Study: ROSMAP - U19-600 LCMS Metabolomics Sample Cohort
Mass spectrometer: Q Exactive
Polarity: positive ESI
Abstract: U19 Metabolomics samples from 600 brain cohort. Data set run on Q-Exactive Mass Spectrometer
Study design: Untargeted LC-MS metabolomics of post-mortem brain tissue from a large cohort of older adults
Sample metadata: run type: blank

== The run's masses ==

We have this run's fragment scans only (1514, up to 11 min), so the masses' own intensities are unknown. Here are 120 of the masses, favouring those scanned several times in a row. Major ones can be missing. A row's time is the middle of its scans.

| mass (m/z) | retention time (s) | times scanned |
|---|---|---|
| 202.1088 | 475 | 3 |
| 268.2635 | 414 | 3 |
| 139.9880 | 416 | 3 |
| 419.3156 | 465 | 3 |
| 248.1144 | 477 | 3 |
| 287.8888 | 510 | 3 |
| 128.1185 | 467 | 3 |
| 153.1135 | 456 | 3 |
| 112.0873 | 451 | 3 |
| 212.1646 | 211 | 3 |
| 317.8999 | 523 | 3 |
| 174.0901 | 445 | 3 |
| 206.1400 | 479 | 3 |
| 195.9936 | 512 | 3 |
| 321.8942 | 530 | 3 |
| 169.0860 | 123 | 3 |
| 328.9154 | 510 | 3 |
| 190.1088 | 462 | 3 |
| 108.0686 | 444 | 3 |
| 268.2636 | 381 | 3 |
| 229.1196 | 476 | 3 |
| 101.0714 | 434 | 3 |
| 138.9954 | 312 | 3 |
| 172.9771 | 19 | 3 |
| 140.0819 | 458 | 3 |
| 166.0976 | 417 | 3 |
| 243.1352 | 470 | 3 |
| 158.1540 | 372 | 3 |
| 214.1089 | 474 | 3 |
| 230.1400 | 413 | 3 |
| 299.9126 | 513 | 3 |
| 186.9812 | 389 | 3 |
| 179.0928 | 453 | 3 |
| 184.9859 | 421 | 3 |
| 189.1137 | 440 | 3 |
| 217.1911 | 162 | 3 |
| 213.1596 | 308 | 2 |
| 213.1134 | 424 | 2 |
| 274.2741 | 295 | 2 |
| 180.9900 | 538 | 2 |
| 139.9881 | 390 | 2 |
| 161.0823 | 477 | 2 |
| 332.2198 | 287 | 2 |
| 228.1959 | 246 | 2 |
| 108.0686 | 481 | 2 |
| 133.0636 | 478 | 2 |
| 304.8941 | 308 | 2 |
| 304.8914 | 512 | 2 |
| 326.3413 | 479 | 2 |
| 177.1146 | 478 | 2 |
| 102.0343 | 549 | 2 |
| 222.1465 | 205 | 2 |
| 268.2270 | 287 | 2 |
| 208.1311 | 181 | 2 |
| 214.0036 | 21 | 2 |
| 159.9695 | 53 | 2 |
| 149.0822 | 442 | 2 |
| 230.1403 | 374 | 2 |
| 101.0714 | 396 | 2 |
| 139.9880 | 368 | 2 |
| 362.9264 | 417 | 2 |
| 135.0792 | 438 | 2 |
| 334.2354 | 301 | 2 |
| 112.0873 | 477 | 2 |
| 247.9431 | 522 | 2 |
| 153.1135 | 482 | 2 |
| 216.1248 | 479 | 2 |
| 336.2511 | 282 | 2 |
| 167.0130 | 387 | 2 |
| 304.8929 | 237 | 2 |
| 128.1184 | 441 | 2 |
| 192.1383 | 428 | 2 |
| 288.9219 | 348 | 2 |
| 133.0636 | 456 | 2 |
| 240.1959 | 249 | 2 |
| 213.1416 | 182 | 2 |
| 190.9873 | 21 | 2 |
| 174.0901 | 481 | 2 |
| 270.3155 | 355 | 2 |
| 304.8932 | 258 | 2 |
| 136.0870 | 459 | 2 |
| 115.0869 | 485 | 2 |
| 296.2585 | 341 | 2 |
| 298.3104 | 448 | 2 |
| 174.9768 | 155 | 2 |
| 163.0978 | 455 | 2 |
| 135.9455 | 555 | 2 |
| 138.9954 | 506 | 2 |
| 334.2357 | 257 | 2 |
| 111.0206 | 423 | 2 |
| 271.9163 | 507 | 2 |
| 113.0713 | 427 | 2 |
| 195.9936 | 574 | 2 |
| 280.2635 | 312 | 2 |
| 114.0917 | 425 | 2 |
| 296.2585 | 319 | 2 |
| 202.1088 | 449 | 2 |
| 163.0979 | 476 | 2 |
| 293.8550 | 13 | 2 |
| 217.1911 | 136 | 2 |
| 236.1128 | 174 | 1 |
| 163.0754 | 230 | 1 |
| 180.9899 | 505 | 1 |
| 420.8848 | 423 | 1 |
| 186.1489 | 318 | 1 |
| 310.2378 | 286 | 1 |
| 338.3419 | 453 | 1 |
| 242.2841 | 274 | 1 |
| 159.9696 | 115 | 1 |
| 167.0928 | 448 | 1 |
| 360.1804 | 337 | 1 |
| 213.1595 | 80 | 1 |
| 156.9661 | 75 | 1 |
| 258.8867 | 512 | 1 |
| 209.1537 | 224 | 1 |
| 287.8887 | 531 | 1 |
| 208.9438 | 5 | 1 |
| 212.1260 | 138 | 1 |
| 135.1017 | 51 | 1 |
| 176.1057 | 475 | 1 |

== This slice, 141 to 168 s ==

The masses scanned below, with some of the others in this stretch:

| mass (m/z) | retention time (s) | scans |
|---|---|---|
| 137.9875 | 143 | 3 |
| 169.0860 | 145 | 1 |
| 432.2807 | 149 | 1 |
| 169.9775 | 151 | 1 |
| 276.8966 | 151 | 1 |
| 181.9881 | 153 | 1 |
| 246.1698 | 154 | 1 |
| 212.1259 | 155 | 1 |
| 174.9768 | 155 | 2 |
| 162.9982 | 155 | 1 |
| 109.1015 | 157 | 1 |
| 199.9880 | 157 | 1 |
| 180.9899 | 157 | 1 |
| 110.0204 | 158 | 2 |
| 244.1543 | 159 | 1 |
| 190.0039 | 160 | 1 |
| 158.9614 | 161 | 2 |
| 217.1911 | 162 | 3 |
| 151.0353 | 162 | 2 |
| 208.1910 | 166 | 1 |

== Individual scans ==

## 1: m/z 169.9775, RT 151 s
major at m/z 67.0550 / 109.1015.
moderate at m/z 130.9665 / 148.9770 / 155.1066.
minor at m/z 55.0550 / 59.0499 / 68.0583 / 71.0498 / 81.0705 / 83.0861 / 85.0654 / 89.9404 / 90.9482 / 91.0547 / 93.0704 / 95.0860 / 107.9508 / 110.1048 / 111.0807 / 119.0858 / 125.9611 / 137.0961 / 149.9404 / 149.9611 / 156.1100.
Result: No annotation.

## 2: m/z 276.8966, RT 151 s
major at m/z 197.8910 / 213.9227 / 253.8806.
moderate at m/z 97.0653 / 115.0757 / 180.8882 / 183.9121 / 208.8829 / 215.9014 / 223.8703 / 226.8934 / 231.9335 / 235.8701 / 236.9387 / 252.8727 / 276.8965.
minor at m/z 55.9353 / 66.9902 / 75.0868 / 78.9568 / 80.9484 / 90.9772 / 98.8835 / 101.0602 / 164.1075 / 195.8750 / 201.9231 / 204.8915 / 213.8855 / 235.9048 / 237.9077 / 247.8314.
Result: Reads as inorganic or metal-containing ion. (p = 0.80)

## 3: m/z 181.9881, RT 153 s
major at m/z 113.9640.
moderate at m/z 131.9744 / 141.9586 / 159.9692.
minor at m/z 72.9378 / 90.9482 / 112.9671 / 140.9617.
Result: Reads as inorganic or metal-containing ion. (p = 0.80)

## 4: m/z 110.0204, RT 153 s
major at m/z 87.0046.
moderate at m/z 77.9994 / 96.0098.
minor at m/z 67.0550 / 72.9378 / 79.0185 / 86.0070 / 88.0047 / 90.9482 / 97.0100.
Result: Reads as inorganic or metal-containing ion. A better scan would help confirm this. (p = 0.89)

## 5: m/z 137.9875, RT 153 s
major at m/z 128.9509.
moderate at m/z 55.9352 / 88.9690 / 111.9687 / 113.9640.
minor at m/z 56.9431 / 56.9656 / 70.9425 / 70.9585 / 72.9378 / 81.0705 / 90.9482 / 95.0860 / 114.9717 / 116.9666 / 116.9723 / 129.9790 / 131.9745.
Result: Reads as inorganic or metal-containing ion. (p = 0.80)

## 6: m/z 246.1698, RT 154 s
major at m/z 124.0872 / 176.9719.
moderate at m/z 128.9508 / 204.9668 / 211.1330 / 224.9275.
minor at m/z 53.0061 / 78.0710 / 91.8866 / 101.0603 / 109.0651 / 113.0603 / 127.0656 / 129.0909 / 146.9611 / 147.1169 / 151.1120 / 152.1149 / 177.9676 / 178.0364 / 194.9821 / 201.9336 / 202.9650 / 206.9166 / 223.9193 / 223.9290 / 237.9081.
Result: Likely formula C12H20O4 ([M+NH4]+, ion C12H24NO4+). Some main peaks are unassigned, so the spectrum may be mixed.

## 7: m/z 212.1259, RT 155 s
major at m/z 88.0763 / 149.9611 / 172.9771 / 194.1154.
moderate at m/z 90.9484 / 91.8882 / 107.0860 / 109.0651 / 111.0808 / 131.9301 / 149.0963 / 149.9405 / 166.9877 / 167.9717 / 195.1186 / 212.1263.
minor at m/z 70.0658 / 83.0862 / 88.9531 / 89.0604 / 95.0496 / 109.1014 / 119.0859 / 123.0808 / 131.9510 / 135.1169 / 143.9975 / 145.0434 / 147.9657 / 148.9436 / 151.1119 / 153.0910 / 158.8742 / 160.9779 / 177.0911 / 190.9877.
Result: Mass differences fit H2O to 194.1154.

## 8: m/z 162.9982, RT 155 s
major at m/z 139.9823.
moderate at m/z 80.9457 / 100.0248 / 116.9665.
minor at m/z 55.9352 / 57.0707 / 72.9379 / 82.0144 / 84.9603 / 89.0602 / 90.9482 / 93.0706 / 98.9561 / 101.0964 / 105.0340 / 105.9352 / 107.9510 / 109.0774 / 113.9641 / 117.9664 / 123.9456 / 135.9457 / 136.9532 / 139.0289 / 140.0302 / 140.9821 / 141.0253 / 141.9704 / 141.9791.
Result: Reads as inorganic or metal-containing ion. (p = 0.80)

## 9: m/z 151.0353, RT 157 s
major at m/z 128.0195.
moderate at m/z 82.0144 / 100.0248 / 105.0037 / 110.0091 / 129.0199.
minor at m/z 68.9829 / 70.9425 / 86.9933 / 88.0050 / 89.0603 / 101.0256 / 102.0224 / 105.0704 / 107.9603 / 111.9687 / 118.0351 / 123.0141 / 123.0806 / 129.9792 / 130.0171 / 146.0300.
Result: Reads as magnesium adduct ion (MgC5H7N2O2+). (p = 0.79)

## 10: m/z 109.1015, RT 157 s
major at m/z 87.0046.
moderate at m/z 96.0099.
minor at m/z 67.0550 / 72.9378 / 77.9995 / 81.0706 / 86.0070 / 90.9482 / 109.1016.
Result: Composition C8H13+; not identified further. A better scan would help confirm this. Some main peaks are unassigned, so the spectrum may be mixed.

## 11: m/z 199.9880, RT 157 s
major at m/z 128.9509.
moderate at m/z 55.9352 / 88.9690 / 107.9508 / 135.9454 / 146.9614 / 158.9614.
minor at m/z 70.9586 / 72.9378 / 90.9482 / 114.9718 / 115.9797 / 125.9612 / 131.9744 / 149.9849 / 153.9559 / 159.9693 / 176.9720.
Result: Reads as inorganic or metal-containing ion. (p = 0.80)

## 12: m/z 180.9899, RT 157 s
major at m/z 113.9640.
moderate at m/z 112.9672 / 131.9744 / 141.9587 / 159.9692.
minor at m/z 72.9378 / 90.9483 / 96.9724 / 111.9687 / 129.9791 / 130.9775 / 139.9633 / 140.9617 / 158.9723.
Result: Reads as inorganic or metal-containing ion. (p = 0.80)

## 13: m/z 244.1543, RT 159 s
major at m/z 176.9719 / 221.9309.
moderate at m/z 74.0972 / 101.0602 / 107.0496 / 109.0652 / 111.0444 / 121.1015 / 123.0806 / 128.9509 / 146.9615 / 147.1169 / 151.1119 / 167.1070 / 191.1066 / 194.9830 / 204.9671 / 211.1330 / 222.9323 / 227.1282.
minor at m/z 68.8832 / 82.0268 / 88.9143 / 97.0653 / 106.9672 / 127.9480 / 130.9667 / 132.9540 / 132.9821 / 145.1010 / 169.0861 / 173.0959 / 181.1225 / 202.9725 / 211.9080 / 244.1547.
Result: Likely formula C12H18O4 ([M+NH4]+, ion C12H22NO4+). Some main peaks are unassigned, so the spectrum may be mixed.

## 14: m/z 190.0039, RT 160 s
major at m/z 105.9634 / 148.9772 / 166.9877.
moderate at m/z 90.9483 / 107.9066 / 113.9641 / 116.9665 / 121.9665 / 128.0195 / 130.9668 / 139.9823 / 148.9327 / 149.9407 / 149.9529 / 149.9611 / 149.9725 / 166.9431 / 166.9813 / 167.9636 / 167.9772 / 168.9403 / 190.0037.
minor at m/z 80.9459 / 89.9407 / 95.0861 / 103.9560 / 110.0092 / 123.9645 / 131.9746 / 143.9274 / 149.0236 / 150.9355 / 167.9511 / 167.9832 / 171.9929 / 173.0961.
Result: Reads as inorganic or metal-containing ion. (p = 0.80)

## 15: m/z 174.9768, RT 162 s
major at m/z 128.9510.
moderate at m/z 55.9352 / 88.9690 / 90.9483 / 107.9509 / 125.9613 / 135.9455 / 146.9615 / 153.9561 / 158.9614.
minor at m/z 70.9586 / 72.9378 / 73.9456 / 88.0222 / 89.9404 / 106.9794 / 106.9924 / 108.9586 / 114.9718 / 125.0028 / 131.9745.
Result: Reads as inorganic or metal-containing ion. (p = 0.80)

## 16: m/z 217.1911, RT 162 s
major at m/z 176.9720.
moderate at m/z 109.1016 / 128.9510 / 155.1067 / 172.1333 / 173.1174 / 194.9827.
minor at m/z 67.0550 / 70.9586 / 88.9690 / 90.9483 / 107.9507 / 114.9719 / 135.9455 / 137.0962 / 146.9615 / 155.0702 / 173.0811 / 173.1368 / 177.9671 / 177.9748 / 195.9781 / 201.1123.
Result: Ion formula probably C11H25N2O2+. This ion alone may not settle the call. Some main peaks are unassigned, so the spectrum may be mixed.

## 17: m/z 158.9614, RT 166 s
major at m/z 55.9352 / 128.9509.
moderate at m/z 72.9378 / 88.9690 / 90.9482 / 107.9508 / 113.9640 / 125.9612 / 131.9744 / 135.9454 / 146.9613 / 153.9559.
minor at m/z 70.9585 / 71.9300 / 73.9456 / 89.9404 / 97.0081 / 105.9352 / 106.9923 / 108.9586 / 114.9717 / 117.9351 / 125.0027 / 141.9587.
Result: Reads as salt cluster ion. (p = 0.80)

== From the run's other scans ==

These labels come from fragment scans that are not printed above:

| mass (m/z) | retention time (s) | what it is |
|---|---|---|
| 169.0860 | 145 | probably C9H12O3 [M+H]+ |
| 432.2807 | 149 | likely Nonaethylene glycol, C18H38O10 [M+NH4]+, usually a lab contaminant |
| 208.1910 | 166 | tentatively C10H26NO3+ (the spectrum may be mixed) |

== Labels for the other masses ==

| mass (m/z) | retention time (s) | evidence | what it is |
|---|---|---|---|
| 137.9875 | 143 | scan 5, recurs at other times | probably an inorganic or metal-containing ion (perhaps background, or a peak's tail) |
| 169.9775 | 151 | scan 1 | unknown |
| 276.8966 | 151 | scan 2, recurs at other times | probably an inorganic or metal-containing ion (perhaps background, or a peak's tail) |
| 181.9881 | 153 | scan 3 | probably an inorganic or metal-containing ion |
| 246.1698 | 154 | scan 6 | probably C12H20O4 [M+NH4]+ (the spectrum may be mixed) |
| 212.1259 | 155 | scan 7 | unknown |
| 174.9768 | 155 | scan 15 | probably an inorganic or metal-containing ion |
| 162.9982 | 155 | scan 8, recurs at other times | probably an inorganic or metal-containing ion (perhaps background, or a peak's tail) |
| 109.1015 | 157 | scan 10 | probably C8H13+ (the spectrum may be mixed) |
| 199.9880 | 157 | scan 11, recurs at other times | probably an inorganic or metal-containing ion (perhaps background, or a peak's tail) |
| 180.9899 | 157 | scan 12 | probably an inorganic or metal-containing ion |
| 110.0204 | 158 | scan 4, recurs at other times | probably an inorganic or metal-containing ion (perhaps background, or a peak's tail) |
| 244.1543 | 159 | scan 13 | probably C12H18O4 [M+NH4]+ (the spectrum may be mixed) |
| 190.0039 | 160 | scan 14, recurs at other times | probably an inorganic or metal-containing ion (perhaps background, or a peak's tail) |
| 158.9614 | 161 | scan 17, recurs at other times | probably a salt cluster ion (perhaps background, or a peak's tail) |
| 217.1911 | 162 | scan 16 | tentatively C11H25N2O2+ (the spectrum may be mixed) |
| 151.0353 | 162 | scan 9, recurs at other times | probably a magnesium adduct ion (perhaps background, or a peak's tail) |